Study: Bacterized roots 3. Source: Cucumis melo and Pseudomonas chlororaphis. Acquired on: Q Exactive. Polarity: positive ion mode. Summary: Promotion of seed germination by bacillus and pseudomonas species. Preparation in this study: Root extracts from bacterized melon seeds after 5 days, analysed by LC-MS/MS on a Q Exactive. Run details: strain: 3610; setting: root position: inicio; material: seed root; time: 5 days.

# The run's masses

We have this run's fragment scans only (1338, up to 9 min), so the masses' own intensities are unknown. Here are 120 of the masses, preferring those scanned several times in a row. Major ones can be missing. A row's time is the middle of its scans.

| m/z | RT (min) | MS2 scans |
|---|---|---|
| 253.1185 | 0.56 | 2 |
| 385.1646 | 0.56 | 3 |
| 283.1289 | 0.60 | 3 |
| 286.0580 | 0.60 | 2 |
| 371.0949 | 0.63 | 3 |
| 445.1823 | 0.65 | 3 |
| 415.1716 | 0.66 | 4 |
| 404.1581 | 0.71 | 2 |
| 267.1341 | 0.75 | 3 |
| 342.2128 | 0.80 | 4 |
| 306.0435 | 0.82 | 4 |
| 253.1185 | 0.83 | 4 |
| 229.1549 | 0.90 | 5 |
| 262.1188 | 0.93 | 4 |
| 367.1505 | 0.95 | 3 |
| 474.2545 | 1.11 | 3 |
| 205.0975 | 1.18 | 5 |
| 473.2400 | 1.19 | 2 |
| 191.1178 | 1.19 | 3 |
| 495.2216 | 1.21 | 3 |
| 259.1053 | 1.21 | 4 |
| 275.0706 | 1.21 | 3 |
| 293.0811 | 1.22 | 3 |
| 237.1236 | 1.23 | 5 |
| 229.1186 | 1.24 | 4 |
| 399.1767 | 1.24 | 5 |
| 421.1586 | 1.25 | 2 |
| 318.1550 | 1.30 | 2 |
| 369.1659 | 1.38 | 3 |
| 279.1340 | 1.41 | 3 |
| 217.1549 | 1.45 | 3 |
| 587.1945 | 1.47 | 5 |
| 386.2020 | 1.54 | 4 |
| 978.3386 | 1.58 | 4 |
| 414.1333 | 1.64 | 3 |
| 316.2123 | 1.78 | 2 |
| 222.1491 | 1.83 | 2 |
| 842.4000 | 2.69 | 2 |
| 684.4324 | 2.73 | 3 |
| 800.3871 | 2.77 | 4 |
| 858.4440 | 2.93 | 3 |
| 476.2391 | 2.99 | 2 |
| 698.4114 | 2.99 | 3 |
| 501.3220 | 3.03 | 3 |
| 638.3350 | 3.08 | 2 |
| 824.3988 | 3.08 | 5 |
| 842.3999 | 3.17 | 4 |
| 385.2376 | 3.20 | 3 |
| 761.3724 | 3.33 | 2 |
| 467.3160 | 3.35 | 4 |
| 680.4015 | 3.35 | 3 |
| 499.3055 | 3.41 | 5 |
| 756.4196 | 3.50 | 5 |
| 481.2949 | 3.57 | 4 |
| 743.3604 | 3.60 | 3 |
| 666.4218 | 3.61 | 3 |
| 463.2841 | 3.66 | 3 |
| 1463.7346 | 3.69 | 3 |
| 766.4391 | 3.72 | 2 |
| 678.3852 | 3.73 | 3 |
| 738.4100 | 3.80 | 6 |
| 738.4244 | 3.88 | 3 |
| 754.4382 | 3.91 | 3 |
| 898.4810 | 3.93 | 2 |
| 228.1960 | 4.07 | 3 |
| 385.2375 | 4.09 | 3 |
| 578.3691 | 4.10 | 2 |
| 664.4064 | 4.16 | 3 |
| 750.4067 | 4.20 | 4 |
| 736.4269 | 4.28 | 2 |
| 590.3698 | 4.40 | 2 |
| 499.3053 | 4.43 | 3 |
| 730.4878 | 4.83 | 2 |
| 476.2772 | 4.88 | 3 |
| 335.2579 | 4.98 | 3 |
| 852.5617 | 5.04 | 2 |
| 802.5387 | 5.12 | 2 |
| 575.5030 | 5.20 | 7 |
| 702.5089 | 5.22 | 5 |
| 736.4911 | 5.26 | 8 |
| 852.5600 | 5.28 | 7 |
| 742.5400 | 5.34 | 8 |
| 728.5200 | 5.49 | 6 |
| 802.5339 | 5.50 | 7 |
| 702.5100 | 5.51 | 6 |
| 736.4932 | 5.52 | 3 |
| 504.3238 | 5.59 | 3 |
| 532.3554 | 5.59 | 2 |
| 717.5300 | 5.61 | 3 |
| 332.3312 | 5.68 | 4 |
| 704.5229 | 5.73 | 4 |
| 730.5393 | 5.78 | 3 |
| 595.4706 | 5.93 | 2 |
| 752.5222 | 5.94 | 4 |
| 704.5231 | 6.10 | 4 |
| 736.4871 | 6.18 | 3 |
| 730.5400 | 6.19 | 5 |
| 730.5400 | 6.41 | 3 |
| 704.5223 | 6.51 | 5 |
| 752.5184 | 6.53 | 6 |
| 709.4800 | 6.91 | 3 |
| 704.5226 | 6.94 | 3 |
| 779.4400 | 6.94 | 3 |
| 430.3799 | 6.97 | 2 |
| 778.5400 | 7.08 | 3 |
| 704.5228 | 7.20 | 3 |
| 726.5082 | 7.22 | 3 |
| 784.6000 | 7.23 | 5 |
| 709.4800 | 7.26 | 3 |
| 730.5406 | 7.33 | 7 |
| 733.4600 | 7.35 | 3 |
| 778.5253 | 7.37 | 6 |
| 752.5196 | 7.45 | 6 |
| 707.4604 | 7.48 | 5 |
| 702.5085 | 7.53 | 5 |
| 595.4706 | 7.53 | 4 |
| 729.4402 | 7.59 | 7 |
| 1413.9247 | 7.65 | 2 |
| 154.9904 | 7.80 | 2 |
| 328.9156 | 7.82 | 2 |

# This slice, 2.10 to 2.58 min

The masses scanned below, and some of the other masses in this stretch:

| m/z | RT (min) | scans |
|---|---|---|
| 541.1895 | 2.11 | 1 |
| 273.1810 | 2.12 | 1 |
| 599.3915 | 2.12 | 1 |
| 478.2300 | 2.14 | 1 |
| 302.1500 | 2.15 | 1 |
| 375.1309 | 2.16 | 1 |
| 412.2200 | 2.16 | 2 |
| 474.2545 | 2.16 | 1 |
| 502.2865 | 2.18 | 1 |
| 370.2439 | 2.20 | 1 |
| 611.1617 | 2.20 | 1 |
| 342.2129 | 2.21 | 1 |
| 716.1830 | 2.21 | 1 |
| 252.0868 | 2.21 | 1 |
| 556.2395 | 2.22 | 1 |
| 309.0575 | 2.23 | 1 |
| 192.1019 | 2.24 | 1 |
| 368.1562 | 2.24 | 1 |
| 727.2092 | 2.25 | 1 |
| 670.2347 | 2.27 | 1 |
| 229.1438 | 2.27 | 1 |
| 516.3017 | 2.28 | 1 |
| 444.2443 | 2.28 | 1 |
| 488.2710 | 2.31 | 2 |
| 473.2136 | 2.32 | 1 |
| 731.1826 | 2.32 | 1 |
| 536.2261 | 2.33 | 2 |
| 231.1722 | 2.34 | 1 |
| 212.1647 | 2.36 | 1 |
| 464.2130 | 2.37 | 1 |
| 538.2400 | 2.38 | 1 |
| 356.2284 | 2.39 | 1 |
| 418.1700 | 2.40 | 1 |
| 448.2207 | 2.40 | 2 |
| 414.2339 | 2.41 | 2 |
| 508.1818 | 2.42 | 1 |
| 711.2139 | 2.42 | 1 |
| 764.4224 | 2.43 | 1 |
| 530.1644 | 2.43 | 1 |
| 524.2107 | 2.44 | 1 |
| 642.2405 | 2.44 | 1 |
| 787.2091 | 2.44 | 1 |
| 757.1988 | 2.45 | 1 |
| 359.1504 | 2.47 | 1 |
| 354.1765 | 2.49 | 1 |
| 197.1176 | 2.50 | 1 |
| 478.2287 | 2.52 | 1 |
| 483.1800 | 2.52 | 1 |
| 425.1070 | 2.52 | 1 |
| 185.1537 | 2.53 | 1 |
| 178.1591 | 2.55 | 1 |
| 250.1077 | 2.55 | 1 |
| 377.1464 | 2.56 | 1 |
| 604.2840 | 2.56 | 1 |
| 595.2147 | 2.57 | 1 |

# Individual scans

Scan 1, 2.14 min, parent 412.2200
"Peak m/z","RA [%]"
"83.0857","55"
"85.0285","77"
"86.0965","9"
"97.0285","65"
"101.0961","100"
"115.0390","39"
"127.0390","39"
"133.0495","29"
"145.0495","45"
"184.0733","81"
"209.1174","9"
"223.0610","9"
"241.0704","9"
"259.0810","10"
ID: Small ions: 127.0390 C6H7O3+, 115.0390 C5H7O3+, 101.0961 C6H13O+, 97.0285 C5H5O2+, 86.0965 C5H12N+, 85.0285 C4H5O2+, 83.0857 C6H11+. No confident formula. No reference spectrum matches.

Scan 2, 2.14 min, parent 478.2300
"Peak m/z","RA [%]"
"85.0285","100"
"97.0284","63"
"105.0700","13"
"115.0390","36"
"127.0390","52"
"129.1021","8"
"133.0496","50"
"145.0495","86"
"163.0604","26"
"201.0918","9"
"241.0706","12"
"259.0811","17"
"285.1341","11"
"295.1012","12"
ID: Ion C21H36NO11+, likely [M+NH4]+ of C21H32O11; structure open. (p = 0.96).
Assigned peaks: 85.0285 C4H5O2+; 97.0284 C5H5O2+; 105.0700 C8H9+; 115.0390 C5H7O3+; 127.0390 C6H7O3+; 133.0496 C5H9O4+; 145.0495 C6H9O4+; 163.0604 C6H11O5+; 201.0918 C13H13O2+; 241.0706 C11H13O6+; 259.0811 C11H15O7+; 285.1341 C14H21O6+; 295.1012 C11H19O9+

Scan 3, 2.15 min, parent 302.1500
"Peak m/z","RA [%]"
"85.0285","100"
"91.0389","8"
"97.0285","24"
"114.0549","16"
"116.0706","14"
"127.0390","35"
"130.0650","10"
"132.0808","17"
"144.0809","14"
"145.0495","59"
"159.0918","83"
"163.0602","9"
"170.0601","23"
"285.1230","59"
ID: Precursor loses NH3 to 285.1230. Small ions: 159.0918 C10H11N2+, 144.0809 C10H10N+, 132.0808 C9H10N+, 130.0650 C9H8N+, 127.0390 C6H7O3+, 116.0706 C5H10NO2+, 114.0549 C5H8NO2+, 97.0285 C5H5O2+, 91.0389 C3H7O3+, 85.0285 C4H5O2+. Commonly read as 159.0918 (tryptophan immonium), though other structures fit. No confident formula. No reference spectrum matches.

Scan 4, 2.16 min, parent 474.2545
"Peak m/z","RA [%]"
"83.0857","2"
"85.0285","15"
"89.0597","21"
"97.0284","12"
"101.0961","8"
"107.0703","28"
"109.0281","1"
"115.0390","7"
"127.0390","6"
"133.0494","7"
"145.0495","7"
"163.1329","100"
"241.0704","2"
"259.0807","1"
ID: Ion C19H40NO12+, likely [M+NH4]+ of C19H36O12; structure open. (p = 1.00). Class: Organooxygen compounds.
Assigned peaks: 85.0285 C4H5O2+; 89.0597 C4H9O2+; 97.0284 C5H5O2+; 101.0961 C6H13O+; 107.0703 C4H11O3+; 115.0390 C5H7O3+; 127.0390 C6H7O3+; 133.0494 C5H9O4+; 145.0495 C6H9O4+; 163.1329 C8H19O3+

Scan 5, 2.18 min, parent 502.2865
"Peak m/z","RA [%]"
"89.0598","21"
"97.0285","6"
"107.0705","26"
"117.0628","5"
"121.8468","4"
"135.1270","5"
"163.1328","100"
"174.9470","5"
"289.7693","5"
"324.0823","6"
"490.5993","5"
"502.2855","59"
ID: Tentative composition C21H44NO12+. (p = 0.68).
Assigned peaks: 89.0598 C4H9O2+; 97.0285 C5H5O2+; 107.0705 C4H11O3+; 163.1328 C8H19O3+; 502.2855 C21H44NO12+ precursor

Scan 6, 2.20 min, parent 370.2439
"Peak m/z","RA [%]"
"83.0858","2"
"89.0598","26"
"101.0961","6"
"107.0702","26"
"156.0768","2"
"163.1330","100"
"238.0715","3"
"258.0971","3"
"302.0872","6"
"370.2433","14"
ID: Tentative formulas, best first: C16H36NO8+ 0.76. If right, neutral C16H32O8, [M+NH4]+. Assuming C16H36NO8+: fragments: 163.1330 C8H19O3+, 107.0702 C4H11O3+, 101.0961 C6H13O+, 89.0598 C4H9O2+. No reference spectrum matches.

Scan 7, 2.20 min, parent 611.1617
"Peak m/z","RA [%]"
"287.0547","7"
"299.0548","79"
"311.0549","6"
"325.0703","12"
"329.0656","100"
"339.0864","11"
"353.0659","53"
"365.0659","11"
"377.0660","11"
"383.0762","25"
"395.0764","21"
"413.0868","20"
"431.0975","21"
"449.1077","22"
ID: The ion is C27H31O16+. (p = 1.00). Class: Flavonoids.
Assigned peaks: 287.0547 C15H11O6+; 299.0548 C16H11O6+; 311.0549 C17H11O6+; 325.0703 C18H13O6+; 329.0656 C17H13O7+; 339.0864 C19H15O6+; 353.0659 C19H13O7+; 383.0762 C20H15O8+; 413.0868 C21H17O9+; 431.0975 C21H19O10+; 449.1077 C21H21O11+

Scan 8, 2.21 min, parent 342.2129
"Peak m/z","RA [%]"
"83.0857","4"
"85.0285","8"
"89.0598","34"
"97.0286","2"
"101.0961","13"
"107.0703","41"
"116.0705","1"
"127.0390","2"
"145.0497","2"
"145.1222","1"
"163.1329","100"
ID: [M+NH4]+ of C14H28O8; probably CCCCOCCOCCOC1OC(CO)C(O)C(O)C1O or a near isomer. (p = 0.74). Class: Organooxygen compounds.
Assigned peaks: 85.0285 C4H5O2+; 89.0598 C4H9O2+; 101.0961 C6H13O+; 107.0703 C4H11O3+; 163.1329 C8H19O3+

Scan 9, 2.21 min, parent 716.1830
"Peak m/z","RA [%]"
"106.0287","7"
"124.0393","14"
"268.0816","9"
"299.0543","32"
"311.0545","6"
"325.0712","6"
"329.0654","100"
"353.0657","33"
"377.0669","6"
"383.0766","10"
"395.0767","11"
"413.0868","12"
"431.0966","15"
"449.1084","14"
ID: Ion C33H34NO17+, likely [M+H]+ of C33H33NO17; structure open. (p = 0.86). Class: Flavonoids.
Assigned peaks: 106.0287 C6H4NO+; 124.0393 C6H6NO2+; 268.0816 C12H14NO6+; 299.0543 C16H11O6+; 311.0545 C17H11O6+; 325.0712 C18H13O6+; 329.0654 C17H13O7+; 353.0657 C19H13O7+; 377.0669 C21H13O7+; 383.0766 C20H15O8+; 395.0767 C21H15O8+; 413.0868 C21H17O9+; 431.0966 C21H19O10+; 449.1084 C21H21O11+

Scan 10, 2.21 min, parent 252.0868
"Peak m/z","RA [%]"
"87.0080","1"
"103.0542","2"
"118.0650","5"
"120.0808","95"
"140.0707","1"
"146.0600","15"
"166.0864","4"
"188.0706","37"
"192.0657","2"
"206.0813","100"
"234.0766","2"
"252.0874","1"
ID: [M+H]+ of C12H13NO5, probably n-carboxyacetyl-d-phenylalanine, O=C(O)CC(=O)NC(Cc1ccccc1)C(=O)O. (p = 0.75). Class: Carboxylic acids and derivatives.
Chance of each structure for C12H13NO5 [M+H]+: n-carboxyacetyl-d-phenylalanine, O=C(O)CC(=O)NC(Cc1ccccc1)C(=O)O, p=0.75; other, p=0.25
Assigned peaks: 118.0650 C8H8N+; 120.0808 C8H10N+ phenylalanine immonium; 146.0600 C9H8NO+; 188.0706 C11H10NO2+; 206.0813 C11H12NO3+; 252.0874 C12H14NO5+ precursor

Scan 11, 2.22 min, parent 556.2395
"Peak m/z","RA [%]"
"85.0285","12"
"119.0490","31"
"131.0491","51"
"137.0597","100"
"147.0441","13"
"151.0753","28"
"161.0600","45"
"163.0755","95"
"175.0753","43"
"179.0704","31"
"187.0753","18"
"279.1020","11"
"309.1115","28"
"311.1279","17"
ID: Tentatively COc1cc(C(OC2OC(CO)C(O)C(O)C2O)C(CO)Oc2ccc(C=CCO)cc2OC)ccc1O or a related isomer (C26H34O12, [M+NH4]+). (p = 0.53).
Assigned peaks: 85.0285 C4H5O2+; 119.0490 C8H7O+; 131.0491 C9H7O+; 137.0597 C8H9O2+; 147.0441 C9H7O2+; 151.0753 C9H11O2+; 161.0600 C10H9O2+; 163.0755 C10H11O2+; 175.0753 C11H11O2+; 179.0704 C10H11O3+; 187.0753 C12H11O2+; 279.1020 C18H15O3+

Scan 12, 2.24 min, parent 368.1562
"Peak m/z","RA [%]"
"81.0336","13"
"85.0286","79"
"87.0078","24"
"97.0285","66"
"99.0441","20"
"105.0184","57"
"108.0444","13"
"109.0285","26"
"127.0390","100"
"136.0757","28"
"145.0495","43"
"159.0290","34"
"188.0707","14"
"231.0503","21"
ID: The ion is C14H26NO10+. (p = 1.00).
Assigned peaks: 81.0336 C5H5O+; 85.0286 C4H5O2+; 87.0078 C3H3O3+; 97.0285 C5H5O2+; 99.0441 C5H7O2+; 105.0184 C3H5O4+; 109.0285 C6H5O2+; 127.0390 C6H7O3+; 145.0495 C6H9O4+; 159.0290 C6H7O5+; 188.0707 C11H10NO2+

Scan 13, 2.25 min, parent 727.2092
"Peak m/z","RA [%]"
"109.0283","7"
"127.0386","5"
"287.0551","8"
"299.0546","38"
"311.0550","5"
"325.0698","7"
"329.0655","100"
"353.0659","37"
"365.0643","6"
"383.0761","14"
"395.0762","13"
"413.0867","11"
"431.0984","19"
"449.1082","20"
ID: Ion C32H39O19+, likely [M+H]+ of C32H38O19; structure open. (p = 0.98). Class: Flavonoids.
Assigned peaks: 109.0283 C6H5O2+; 127.0386 C6H7O3+; 287.0551 C15H11O6+; 299.0546 C16H11O6+; 311.0550 C17H11O6+; 325.0698 C18H13O6+; 329.0655 C17H13O7+; 353.0659 C19H13O7+; 365.0643 C20H13O7+; 383.0761 C20H15O8+; 395.0762 C21H15O8+; 413.0867 C21H17O9+; 431.0984 C21H19O10+; 449.1082 C21H21O11+

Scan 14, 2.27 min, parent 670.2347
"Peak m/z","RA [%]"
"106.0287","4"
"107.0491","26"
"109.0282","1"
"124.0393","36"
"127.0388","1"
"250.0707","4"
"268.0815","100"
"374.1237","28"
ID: Tentative composition C30H40NO16+. (p = 0.50).
Assigned peaks: 107.0491 C7H7O+; 124.0393 C6H6NO2+; 250.0707 C12H12NO5+; 268.0815 C12H14NO6+; 374.1237 C19H20NO7+

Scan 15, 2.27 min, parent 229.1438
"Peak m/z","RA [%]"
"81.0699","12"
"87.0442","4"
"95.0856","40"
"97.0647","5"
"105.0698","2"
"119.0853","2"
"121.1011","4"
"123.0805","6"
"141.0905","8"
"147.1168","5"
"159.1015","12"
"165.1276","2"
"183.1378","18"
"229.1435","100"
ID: Ion C12H21O4+, likely [M+H]+ of C12H20O4; structure open. (p = 0.85).
Assigned peaks: 81.0699 C6H9+; 87.0442 C4H7O2+; 95.0856 C7H11+; 97.0647 C6H9O+; 105.0698 C8H9+; 119.0853 C9H11+; 121.1011 C9H13+; 123.0805 C8H11O+; 141.0905 C8H13O2+; 147.1168 C11H15+; 159.1015 C8H15O3+; 165.1276 C11H17O+; 183.1378 C11H19O2+; 229.1435 C12H21O4+ precursor

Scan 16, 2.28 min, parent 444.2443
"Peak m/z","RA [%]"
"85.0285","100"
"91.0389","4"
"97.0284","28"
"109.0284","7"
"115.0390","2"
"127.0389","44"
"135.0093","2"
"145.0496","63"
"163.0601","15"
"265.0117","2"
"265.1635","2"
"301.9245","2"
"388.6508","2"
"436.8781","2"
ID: Ion C18H38NO11+, likely [M+NH4]+ of C18H34O11; structure open. (p = 0.98). Class: Fatty Acyls.
Chance of each structure for C18H34O11 [M+NH4]+: CCCCCCOC1OC(CO)C(OC2OC(CO)C(O)C(O)C2O)C(O)C1O, p=0.25; CCCCCCOC1OC(COC2OC(CO)C(O)C(O)C2O)C(O)C(O)C1O, p=0.04; other, p=0.71
Assigned peaks: 85.0285 C4H5O2+; 97.0284 C5H5O2+; 109.0284 C6H5O2+; 127.0389 C6H7O3+; 145.0496 C6H9O4+; 163.0601 C6H11O5+

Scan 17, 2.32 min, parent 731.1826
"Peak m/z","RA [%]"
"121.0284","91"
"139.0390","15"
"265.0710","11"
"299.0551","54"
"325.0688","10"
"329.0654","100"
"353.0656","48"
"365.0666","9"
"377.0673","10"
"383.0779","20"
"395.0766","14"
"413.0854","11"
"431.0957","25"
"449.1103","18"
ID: Ion C34H35O18+, likely [M+H]+ of C34H34O18; structure open. (p = 1.00). Class: Flavonoids.
Assigned peaks: 121.0284 C7H5O2+; 139.0390 C7H7O3+; 265.0710 C13H13O6+; 299.0551 C16H11O6+; 329.0654 C17H13O7+; 353.0656 C19H13O7+; 365.0666 C20H13O7+; 377.0673 C21H13O7+; 383.0779 C20H15O8+; 395.0766 C21H15O8+; 413.0854 C21H17O9+; 431.0957 C21H19O10+

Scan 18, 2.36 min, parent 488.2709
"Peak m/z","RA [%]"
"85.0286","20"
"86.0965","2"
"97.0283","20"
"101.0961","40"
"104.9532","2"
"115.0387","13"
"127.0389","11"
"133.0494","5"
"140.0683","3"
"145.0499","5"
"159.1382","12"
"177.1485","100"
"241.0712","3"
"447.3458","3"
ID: Tentative composition C20H42NO12+. (p = 0.70).
Assigned peaks: 85.0286 C4H5O2+; 97.0283 C5H5O2+; 101.0961 C6H13O+; 115.0387 C5H7O3+; 127.0389 C6H7O3+; 133.0494 C5H9O4+; 145.0499 C6H9O4+; 159.1382 C9H19O2+; 177.1485 C9H21O3+

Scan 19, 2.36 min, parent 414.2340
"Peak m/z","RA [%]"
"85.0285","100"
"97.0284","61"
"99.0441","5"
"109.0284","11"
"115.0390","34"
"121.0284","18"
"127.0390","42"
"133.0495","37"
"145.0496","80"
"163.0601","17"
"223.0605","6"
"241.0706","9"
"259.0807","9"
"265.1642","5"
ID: Ion C17H36NO10+, likely [M+NH4]+ of C17H32O10; structure open. (p = 1.00). Class: Fatty Acyls.
Chance of each structure for C17H32O10 [M+NH4]+: hexyl 6-O-pentopyranosylhexopyranoside, CCCCCCOC1OC(COC2OCC(O)C(O)C2O)C(O)C(O)C1O, p=0.42; 1-Hexanol arabinosylglucoside, CCCCCCOC1OC(COC2OC(CO)C(O)C2O)C(O)C(O)C1O, p=0.09; other, p=0.49
Assigned peaks: 85.0285 C4H5O2+; 97.0284 C5H5O2+; 99.0441 C5H7O2+; 109.0284 C6H5O2+; 115.0390 C5H7O3+; 121.0284 C7H5O2+; 127.0390 C6H7O3+; 133.0495 C5H9O4+; 145.0496 C6H9O4+; 163.0601 C6H11O5+; 223.0605 C11H11O5+; 265.1642 C12H25O6+

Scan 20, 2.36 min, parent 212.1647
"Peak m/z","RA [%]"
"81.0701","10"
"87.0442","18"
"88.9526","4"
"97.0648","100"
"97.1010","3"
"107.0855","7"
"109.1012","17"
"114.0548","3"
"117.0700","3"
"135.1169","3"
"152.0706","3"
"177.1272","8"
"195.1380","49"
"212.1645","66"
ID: The ion is C12H22NO2+. (p = 0.99).
Assigned peaks: 81.0701 C6H9+; 87.0442 C4H7O2+; 97.0648 C6H9O+; 107.0855 C8H11+; 109.1012 C8H13+; 177.1272 C12H17O+; 195.1380 C12H19O2+; 212.1645 C12H22NO2+ precursor

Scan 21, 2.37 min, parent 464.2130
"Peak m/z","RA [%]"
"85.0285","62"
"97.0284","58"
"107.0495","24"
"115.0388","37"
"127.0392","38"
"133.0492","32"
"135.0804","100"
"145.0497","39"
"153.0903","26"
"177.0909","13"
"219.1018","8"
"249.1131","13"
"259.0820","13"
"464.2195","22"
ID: Ion C20H34NO11+, likely [M+NH4]+ of C20H30O11; structure open. (p = 0.99).
Assigned peaks: 85.0285 C4H5O2+; 97.0284 C5H5O2+; 107.0495 C7H7O+; 115.0388 C5H7O3+; 127.0392 C6H7O3+; 133.0492 C5H9O4+; 135.0804 C9H11O+; 145.0497 C6H9O4+; 153.0903 C9H13O2+; 177.0909 C11H13O2+; 219.1018 C13H15O3+; 249.1131 C14H17O4+; 259.0820 C11H15O7+

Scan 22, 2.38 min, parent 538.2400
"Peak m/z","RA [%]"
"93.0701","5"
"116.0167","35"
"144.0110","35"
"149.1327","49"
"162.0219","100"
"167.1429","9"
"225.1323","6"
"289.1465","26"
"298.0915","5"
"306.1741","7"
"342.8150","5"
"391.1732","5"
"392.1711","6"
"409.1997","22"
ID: Ion C22H40N3O10S+, likely [M+H]+ of C22H39N3O10S; structure open. (p = 0.97). Class: Carboxylic acids and derivatives.
Assigned peaks: 93.0701 C7H9+; 116.0167 C4H6NOS+; 144.0110 C5H6NO2S+; 149.1327 C11H17+; 162.0219 C5H8NO3S+; 167.1429 C11H19O+; 289.1465 C14H25O4S+; 298.0915 C13H16NO7+; 306.1741 C14H28NO4S+; 391.1732 C13H31N2O9S+; 409.1997 C17H33N2O7S+

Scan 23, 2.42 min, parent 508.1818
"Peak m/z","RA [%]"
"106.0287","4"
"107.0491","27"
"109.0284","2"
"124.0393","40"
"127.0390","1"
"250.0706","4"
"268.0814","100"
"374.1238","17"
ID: Tentative composition C24H30NO11+. (p = 0.85). Class: Organooxygen compounds.
Assigned peaks: 106.0287 C6H4NO+; 107.0491 C7H7O+; 124.0393 C6H6NO2+; 250.0706 C12H12NO5+; 268.0814 C12H14NO6+; 374.1238 C19H20NO7+

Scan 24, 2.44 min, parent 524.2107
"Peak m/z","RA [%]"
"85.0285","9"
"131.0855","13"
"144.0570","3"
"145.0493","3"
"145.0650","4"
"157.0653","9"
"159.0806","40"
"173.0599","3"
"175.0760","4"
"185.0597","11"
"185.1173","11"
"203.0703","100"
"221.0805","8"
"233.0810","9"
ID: Ion C25H34NO11+, likely [M+NH4]+ of C25H30O11; structure open. (p = 0.99).
Assigned peaks: 85.0285 C4H5O2+; 131.0855 C10H11+; 157.0653 C11H9O+; 159.0806 C11H11O+; 185.0597 C12H9O2+; 185.1173 C10H17O3+; 203.0703 C12H11O3+; 221.0805 C12H13O4+; 233.0810 C13H13O4+

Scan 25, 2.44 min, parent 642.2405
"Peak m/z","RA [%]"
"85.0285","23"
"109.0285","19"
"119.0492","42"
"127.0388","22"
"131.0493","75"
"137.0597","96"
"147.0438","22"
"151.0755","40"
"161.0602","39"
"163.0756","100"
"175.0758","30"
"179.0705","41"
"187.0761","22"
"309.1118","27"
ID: Ion C29H40NO15+, likely [M+NH4]+ of C29H36O15; structure open. (p = 0.99).
Chance of each structure for C29H36O15 [M+NH4]+: COc1cc(C=CCO)ccc1OC(CO)C(O)c1ccc(OC2OC(COC(=O)CC(=O)O)C(O)C(O)C2O)c(OC)c1 (in silico), p=0.06; COc1cc(C(OC2OC(COC(=O)CC(=O)O)C(O)C(O)C2O)C(CO)Oc2ccc(C=CCO)cc2OC)ccc1O (in silico), p=0.04; other, p=0.90
Assigned peaks: 85.0285 C4H5O2+; 109.0285 C6H5O2+; 119.0492 C8H7O+; 127.0388 C6H7O3+; 131.0493 C9H7O+; 137.0597 C8H9O2+; 147.0438 C9H7O2+; 151.0755 C9H11O2+; 161.0602 C10H9O2+; 163.0756 C10H11O2+; 175.0758 C11H11O2+; 179.0705 C10H11O3+; 187.0761 C12H11O2+; 309.1118 C19H17O4+

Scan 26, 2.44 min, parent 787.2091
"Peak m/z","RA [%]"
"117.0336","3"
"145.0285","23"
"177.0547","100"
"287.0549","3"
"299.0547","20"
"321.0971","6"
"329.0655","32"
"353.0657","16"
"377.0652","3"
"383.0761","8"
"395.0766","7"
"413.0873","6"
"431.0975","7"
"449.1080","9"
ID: COc1cc(C=CC(=O)OCC2OC(OC3C(c4c(O)cc5oc(-c6ccc(O)c(O)c6)cc(=O)c5c4O)OC(CO)C(O)C3O)C(O)C(O)C2O)ccc1O or a close isomer (C37H38O19, [M+H]+). (p = 0.99). Class: Flavonoids.
Chance of each structure for C37H38O19 [M+H]+: COc1cc(C=CC(=O)OCC2OC(OC3C(c4c(O)cc5oc(-c6ccc(O)c(O)c6)cc(=O)c5c4O)OC(CO)C(O)C3O)C(O)C(O)C2O)ccc1O, p=0.19; 7-O-(6-feruoylglucosyl)isoorientin, COc1cc(C=CC(=O)OCC2OC(Oc3cc4oc(-c5ccc(O)c(O)c5)cc(=O)c4c(O)c3C3OC(CO)C(O)C(O)C3O)C(O)C(O)C2O)ccc1O, p=0.08; other, p=0.73
Assigned peaks: 145.0285 C9H5O2+; 177.0547 C10H9O3+; 299.0547 C16H11O6+; 321.0971 C16H17O7+; 329.0655 C17H13O7+; 353.0657 C19H13O7+; 383.0761 C20H15O8+; 395.0766 C21H15O8+; 413.0873 C21H17O9+; 431.0975 C21H19O10+; 449.1080 C21H21O11+

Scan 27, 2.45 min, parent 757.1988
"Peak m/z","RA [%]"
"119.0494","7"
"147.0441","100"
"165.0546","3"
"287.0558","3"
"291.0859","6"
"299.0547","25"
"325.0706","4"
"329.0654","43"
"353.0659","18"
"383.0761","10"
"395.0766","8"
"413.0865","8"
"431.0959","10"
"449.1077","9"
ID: Isoorientin 2''-[p-coumaroyl-(->6)-glucoside], O=C(C=Cc1ccc(O)cc1)OCC1OC(OC2C(c3c(O)cc4oc(-c5ccc(O)c(O)c5)cc(=O)c4c3O)OC(CO)C(O)C2O)C(O)C(O)C1O or a close isomer (C36H36O18, [M+H]+). (p = 0.99). Class: Flavonoids.
Chance of each structure for C36H36O18 [M+H]+: Isoorientin 2''-[p-coumaroyl-(->6)-glucoside], O=C(C=Cc1ccc(O)cc1)OCC1OC(OC2C(c3c(O)cc4oc(-c5ccc(O)c(O)c5)cc(=O)c4c3O)OC(CO)C(O)C2O)C(O)C(O)C1O, p=0.10; O=C(C=Cc1ccc(O)cc1)OCC1OC(Oc2cc3oc(-c4ccc(O)c(O)c4)cc(=O)c3c(O)c2C2OC(CO)C(O)C(O)C2O)C(O)C(O)C1O (in silico), p=0.07; other, p=0.83
Assigned peaks: 119.0494 C8H7O+; 147.0441 C9H7O2+; 291.0859 C15H15O6+; 299.0547 C16H11O6+; 325.0706 C18H13O6+; 329.0654 C17H13O7+; 353.0659 C19H13O7+; 383.0761 C20H15O8+; 395.0766 C21H15O8+; 413.0865 C21H17O9+; 431.0959 C21H19O10+; 449.1077 C21H21O11+

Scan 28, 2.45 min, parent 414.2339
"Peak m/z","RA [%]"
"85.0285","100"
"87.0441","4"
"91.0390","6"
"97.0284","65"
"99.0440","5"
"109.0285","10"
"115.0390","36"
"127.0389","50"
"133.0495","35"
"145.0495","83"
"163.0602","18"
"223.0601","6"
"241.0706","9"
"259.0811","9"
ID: Ion C17H36NO10+, likely [M+NH4]+ of C17H32O10; structure open. (p = 1.00). Class: Fatty Acyls.
Chance of each structure for C17H32O10 [M+NH4]+: hexyl 6-O-pentopyranosylhexopyranoside, CCCCCCOC1OC(COC2OCC(O)C(O)C2O)C(O)C(O)C1O, p=0.42; 1-Hexanol arabinosylglucoside, CCCCCCOC1OC(COC2OC(CO)C(O)C2O)C(O)C(O)C1O, p=0.09; other, p=0.49
Assigned peaks: 85.0285 C4H5O2+; 91.0390 C3H7O3+; 97.0284 C5H5O2+; 99.0440 C5H7O2+; 109.0285 C6H5O2+; 115.0390 C5H7O3+; 127.0389 C6H7O3+; 133.0495 C5H9O4+; 145.0495 C6H9O4+; 163.0602 C6H11O5+; 223.0601 C11H11O5+

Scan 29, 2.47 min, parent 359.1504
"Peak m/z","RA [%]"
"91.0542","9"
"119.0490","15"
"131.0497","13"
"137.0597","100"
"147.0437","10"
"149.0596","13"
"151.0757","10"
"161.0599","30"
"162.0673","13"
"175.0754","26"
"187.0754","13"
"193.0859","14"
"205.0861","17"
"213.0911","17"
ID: [M+H-H2O]+ of C20H24O7; best candidate, uncertain: COc1cc(C(O)C(CO)Oc2ccc(C=CCO)cc2OC)ccc1O. (p = 0.59).
Chance of each structure for C20H24O7 [M+H-H2O]+: COc1cc(C(O)C(CO)Oc2ccc(C=CCO)cc2OC)ccc1O, p=0.59; other, p=0.41
Assigned peaks: 91.0542 C7H7+; 119.0490 C8H7O+; 131.0497 C9H7O+; 137.0597 C8H9O2+; 147.0437 C9H7O2+; 149.0596 C9H9O2+; 151.0757 C9H11O2+; 161.0599 C10H9O2+; 162.0673 C10H10O2+•; 175.0754 C11H11O2+; 187.0754 C12H11O2+; 193.0859 C11H13O3+; 205.0861 C12H13O3+; 213.0911 C14H13O2+

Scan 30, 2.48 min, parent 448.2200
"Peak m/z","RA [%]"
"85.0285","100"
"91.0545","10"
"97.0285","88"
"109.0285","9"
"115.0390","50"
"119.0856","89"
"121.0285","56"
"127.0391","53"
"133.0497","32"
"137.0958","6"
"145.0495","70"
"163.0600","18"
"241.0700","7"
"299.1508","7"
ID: Level 3: related to the [M+NH4]+ ion of Phenylethyl primeveroside, OC1COC(OCC2OC(OCCc3ccccc3)C(O)C(O)C2O)C(O)C1O, with +CH2 (+14.0157 Da). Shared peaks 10, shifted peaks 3. Formula C20H30O10, [M+NH4]+. The link is tentative.
Assigned peaks: 85.0285 C4H5O2+; 97.0285 C5H5O2+; 109.0285 C6H5O2+; 115.0390 C5H7O3+; 119.0856 C9H11+; 127.0391 C6H7O3+; 133.0497 C5H9O4+; 145.0495 C6H9O4+; 163.0600 C6H11O5+; 241.0700 C11H13O6+

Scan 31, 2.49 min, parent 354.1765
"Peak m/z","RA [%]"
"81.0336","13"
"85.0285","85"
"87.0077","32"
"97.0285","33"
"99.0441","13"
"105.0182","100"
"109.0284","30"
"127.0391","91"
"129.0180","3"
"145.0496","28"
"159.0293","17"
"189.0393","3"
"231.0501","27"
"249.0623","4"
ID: Ion C14H28NO9+, likely [M+NH4]+ of C14H24O9; structure open. (p = 1.00). Class: Fatty Acyls.
Chance of each structure for C14H24O9 [M+NH4]+: CC(C)CCOC1OC(COC(=O)CC(=O)O)C(O)C(O)C1O (in silico), p=0.07; CCCCCOC1OC(COC(=O)CC(=O)O)C(O)C(O)C1O (in silico), p=0.05; other, p=0.88
Assigned peaks: 81.0336 C5H5O+; 85.0285 C4H5O2+; 87.0077 C3H3O3+; 97.0285 C5H5O2+; 99.0441 C5H7O2+; 105.0182 C3H5O4+; 109.0284 C6H5O2+; 127.0391 C6H7O3+; 145.0496 C6H9O4+; 159.0293 C6H7O5+

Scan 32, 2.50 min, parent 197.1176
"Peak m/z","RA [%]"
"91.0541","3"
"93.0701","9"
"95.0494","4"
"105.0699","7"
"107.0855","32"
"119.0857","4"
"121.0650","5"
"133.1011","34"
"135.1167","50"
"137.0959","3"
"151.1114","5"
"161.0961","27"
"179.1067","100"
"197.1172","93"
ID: C11H16O3, seen as [M+H]+. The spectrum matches Loliolide, CC1(C)CC(O)CC2(C)OC(=O)C=C12 (MSI level 2). Isomers are not excluded. Class: Benzofurans.
Assigned peaks: 91.0541 C7H7+; 93.0701 C7H9+; 95.0494 C6H7O+; 105.0699 C8H9+; 107.0855 C8H11+; 119.0857 C9H11+; 121.0650 C8H9O+; 133.1011 C10H13+; 135.1167 C10H15+; 137.0959 C9H13O+; 151.1114 C10H15O+; 161.0961 C11H13O+; 179.1067 C11H15O2+; 197.1172 C11H17O3+ precursor

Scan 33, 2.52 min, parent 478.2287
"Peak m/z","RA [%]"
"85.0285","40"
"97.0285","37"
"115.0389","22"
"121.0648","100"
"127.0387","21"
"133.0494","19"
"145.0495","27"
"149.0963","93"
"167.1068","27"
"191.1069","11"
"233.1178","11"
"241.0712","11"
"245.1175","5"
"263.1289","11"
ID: Ion C21H36NO11+, likely [M+NH4]+ of C21H32O11; structure open. (p = 0.99). Class: Fatty Acyls.
Assigned peaks: 85.0285 C4H5O2+; 97.0285 C5H5O2+; 115.0389 C5H7O3+; 121.0648 C8H9O+; 127.0387 C6H7O3+; 133.0494 C5H9O4+; 145.0495 C6H9O4+; 149.0963 C10H13O+; 167.1068 C10H15O2+; 191.1069 C12H15O2+; 233.1178 C14H17O3+; 241.0712 C11H13O6+; 245.1175 C15H17O3+

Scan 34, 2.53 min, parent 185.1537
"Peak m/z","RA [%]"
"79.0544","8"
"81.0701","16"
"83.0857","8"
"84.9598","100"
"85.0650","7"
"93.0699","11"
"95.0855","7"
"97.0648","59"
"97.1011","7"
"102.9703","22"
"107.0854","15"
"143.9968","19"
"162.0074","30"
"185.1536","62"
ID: Ion C11H21O2+, likely [M+H]+ of C11H20O2; structure open. Some main peaks are unassigned, so the spectrum may be mixed.

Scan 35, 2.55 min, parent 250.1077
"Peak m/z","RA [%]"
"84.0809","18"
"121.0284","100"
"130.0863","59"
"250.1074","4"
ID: Ion C13H16NO4+, likely [M+H]+ of C13H15NO4; structure open. (p = 0.98).
Chance of each structure for C13H15NO4 [M+H]+: 1-(4-hydroxybenzoyl)piperidine-2-carboxylic acid, O=C(O)C1CCCCN1C(=O)c1ccc(O)cc1, p=0.12; 1-(4-hydroxybenzoyl)-2-methylpyrrolidine-2-carboxylic acid, CC1(C(=O)O)CCCN1C(=O)c1ccc(O)cc1, p=0.05; other, p=0.83
Assigned peaks: 84.0809 C5H10N+; 121.0284 C7H5O2+; 130.0863 C6H12NO2+; 250.1074 C13H16NO4+ precursor

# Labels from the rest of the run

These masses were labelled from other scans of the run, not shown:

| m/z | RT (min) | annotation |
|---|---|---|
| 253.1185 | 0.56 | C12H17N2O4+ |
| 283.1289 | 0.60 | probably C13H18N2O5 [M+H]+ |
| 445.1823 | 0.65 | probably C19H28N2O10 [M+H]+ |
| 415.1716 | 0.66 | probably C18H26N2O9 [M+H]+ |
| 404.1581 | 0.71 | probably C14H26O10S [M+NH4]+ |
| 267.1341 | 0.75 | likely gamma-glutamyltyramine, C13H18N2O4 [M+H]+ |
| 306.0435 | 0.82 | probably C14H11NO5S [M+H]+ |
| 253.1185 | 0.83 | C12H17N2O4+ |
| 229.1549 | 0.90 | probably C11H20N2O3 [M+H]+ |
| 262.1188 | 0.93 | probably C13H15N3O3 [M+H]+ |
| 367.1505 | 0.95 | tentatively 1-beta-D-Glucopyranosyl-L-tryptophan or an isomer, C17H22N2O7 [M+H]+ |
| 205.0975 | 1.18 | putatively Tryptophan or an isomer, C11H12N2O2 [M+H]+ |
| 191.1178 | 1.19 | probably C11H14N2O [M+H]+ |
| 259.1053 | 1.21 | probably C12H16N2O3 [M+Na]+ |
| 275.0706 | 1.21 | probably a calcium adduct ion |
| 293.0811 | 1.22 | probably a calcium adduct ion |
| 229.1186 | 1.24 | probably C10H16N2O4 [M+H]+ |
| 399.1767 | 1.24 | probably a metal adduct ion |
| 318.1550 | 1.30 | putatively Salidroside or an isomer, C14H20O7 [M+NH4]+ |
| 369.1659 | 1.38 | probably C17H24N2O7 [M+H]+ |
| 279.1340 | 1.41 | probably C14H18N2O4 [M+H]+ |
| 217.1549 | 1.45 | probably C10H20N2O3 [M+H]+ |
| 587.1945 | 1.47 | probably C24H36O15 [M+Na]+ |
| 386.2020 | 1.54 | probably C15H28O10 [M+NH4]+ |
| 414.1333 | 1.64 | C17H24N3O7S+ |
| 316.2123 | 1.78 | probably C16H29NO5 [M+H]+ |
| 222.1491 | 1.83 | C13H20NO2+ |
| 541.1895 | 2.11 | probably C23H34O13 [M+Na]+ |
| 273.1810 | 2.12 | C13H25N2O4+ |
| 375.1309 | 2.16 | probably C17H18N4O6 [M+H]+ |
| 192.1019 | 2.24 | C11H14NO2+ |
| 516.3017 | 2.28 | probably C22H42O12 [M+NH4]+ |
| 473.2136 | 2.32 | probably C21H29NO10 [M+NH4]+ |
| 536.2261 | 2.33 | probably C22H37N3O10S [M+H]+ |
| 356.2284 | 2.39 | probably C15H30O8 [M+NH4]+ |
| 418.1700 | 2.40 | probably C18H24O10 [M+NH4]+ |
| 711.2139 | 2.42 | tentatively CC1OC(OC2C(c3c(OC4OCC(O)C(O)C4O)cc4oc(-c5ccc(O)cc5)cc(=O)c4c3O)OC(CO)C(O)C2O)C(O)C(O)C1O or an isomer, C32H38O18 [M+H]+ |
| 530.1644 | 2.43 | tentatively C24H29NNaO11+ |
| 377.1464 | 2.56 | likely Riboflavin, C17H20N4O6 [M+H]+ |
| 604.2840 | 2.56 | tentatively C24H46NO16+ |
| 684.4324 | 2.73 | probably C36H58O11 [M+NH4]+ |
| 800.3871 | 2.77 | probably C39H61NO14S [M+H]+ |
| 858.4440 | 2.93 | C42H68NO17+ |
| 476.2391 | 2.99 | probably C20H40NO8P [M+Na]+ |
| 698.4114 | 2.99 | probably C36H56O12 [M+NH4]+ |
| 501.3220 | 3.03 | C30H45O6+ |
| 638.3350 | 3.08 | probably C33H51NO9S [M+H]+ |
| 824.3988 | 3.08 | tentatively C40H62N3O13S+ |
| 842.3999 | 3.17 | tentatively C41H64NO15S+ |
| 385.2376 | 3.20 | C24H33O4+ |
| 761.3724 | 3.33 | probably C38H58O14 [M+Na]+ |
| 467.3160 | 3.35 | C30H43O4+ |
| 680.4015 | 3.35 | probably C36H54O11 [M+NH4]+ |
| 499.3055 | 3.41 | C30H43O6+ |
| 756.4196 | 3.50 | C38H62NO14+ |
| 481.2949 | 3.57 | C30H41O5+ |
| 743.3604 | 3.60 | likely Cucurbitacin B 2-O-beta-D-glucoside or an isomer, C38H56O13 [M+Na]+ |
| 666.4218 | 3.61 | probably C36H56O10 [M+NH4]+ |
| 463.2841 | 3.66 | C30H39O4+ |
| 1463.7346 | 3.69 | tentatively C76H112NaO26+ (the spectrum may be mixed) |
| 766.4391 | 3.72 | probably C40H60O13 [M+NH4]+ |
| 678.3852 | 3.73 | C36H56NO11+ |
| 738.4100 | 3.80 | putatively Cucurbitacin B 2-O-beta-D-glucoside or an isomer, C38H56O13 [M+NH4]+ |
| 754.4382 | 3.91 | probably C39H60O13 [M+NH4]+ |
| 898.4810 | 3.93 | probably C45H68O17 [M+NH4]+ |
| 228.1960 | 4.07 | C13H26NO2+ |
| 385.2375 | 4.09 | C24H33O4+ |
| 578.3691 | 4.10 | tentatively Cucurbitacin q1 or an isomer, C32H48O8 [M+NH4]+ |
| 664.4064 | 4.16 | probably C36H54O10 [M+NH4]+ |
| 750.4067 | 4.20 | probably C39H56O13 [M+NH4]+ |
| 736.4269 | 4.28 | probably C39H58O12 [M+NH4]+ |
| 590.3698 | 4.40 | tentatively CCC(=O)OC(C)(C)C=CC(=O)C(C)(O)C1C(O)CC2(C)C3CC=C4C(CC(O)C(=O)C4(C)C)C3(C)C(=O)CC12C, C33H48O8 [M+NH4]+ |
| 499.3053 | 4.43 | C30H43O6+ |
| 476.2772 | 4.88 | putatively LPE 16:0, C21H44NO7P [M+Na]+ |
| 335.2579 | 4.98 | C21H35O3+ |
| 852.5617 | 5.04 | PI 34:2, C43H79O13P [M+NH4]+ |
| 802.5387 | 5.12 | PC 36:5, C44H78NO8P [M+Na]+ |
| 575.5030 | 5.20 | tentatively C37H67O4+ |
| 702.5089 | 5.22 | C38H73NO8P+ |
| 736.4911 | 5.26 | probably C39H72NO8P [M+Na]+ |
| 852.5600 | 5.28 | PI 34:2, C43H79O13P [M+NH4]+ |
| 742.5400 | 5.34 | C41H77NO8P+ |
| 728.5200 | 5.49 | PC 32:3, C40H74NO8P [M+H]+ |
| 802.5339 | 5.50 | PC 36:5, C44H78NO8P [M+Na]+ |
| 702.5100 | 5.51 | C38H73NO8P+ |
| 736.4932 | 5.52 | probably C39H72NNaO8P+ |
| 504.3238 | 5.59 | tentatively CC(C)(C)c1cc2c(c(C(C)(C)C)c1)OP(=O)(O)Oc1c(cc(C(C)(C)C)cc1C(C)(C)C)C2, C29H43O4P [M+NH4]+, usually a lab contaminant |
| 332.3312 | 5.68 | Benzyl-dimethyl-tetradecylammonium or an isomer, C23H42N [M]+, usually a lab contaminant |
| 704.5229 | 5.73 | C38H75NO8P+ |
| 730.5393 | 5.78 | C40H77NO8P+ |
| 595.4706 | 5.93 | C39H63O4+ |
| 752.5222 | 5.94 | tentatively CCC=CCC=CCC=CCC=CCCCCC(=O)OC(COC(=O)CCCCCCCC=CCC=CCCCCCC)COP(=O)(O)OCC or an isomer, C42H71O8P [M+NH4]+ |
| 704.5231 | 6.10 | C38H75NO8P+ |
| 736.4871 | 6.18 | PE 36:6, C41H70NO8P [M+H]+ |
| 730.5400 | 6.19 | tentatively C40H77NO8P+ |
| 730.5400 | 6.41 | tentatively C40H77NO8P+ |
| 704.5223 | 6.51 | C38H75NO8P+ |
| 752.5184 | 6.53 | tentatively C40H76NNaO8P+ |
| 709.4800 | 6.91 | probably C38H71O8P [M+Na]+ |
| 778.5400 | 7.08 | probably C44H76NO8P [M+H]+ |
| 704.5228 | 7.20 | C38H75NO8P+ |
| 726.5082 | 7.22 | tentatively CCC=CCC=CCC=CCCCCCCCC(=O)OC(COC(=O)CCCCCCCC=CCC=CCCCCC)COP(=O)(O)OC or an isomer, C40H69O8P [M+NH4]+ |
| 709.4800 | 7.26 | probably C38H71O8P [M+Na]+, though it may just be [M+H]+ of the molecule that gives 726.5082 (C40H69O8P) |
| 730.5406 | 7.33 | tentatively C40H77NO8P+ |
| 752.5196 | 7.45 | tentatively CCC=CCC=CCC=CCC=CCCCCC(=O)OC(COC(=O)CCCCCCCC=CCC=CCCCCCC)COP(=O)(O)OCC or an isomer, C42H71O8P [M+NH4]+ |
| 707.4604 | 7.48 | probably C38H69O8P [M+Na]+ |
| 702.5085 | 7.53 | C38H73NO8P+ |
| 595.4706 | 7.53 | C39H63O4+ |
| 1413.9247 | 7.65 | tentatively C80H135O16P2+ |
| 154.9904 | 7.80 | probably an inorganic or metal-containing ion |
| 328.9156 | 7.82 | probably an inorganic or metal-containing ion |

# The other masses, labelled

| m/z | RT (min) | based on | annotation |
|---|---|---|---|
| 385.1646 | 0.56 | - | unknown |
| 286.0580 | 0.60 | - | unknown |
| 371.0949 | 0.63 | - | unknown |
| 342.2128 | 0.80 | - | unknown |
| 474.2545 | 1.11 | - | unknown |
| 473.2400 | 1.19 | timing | probably [2M+H]+ of the molecule that gives 259.1053 (C12H16N2O3) |
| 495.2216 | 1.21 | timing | probably [2M+Na]+ of the molecule that gives 259.1053 (C12H16N2O3) |
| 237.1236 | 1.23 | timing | probably [M+H]+ of the molecule that gives 259.1053 (C12H16N2O3) |
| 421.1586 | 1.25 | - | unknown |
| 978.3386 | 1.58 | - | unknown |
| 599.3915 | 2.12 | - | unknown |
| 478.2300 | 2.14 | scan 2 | probably C21H32O11 [M+NH4]+ |
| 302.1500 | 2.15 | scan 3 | unknown |
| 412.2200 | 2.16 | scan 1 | unknown |
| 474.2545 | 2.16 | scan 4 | probably C19H36O12 [M+NH4]+ |
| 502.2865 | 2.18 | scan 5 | tentatively C21H44NO12+ |
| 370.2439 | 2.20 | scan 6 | unknown |
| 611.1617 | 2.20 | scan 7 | C27H31O16+ |
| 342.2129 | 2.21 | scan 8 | likely CCCCOCCOCCOC1OC(CO)C(O)C(O)C1O or an isomer, C14H28O8 [M+NH4]+, usually a lab contaminant |
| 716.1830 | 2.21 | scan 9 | probably C33H33NO17 [M+H]+ |
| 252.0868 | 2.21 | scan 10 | likely n-carboxyacetyl-d-phenylalanine, C12H13NO5 [M+H]+ |
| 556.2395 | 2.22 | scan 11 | tentatively COc1cc(C(OC2OC(CO)C(O)C(O)C2O)C(CO)Oc2ccc(C=CCO)cc2OC)ccc1O or an isomer, C26H34O12 [M+NH4]+ |
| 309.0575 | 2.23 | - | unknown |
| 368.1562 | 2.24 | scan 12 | C14H26NO10+ |
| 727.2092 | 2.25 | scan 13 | probably C32H38O19 [M+H]+ |
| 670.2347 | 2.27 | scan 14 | tentatively C30H40NO16+ |
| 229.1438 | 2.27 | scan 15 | probably C12H20O4 [M+H]+ |
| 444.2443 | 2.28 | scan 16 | probably C18H34O11 [M+NH4]+ |
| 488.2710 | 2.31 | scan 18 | tentatively C20H42NO12+ |
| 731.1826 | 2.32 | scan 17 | probably C34H34O18 [M+H]+ |
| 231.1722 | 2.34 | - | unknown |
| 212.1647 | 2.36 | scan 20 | C12H22NO2+ |
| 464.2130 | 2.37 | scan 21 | probably C20H30O11 [M+NH4]+ |
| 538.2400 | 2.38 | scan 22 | probably C22H39N3O10S [M+H]+ |
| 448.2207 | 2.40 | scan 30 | probably C20H30O10 [M+NH4]+ |
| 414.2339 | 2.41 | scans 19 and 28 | probably C17H32O10 [M+NH4]+ |
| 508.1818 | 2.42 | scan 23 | tentatively C24H30NO11+ |
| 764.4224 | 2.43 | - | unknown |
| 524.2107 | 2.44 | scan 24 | probably C25H30O11 [M+NH4]+ |
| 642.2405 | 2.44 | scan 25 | probably C29H36O15 [M+NH4]+ |
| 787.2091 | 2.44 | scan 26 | COc1cc(C=CC(=O)OCC2OC(OC3C(c4c(O)cc5oc(-c6ccc(O)c(O)c6)cc(=O)c5c4O)OC(CO)C(O)C3O)C(O)C(O)C2O)ccc1O or an isomer, C37H38O19 [M+H]+ |
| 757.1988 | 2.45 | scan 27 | Isoorientin 2''-[p-coumaroyl-(->6)-glucoside] or an isomer, C36H36O18 [M+H]+ |
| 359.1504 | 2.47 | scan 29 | tentatively COc1cc(C(O)C(CO)Oc2ccc(C=CCO)cc2OC)ccc1O, C20H24O7 [M+H-H2O]+ |
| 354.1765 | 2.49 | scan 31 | probably C14H24O9 [M+NH4]+ |
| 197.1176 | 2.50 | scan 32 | putatively Loliolide, C11H16O3 [M+H]+ |
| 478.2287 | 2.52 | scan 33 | probably C21H32O11 [M+NH4]+ |
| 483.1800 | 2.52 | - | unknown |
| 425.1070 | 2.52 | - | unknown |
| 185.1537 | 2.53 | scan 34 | probably C11H20O2 [M+H]+ (the spectrum may be mixed) |
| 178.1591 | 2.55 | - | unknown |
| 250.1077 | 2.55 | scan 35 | probably C13H15NO4 [M+H]+ |
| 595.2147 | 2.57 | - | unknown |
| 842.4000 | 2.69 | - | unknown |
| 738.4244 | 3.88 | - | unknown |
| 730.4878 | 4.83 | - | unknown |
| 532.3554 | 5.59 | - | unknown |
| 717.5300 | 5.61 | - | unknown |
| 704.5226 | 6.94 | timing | probably [M+NH4]+ of the molecule that gives 709.4800 (C38H71O8P) |
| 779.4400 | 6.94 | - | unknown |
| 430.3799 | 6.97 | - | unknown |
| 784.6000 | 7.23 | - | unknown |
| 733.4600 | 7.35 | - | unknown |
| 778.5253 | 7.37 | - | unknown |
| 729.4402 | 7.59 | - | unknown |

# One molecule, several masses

- At 1.21 min, 4 masses probably come from one molecule, C12H16N2O3: 259.1053 [M+Na]+, 237.1236 [M+H]+, 473.2400 [2M+H]+ and 495.2216 [2M+Na]+.
- At 6.91 min, 2 masses probably come from one molecule, C38H71O8P: 709.4800 [M+Na]+ and 704.5226 [M+NH4]+.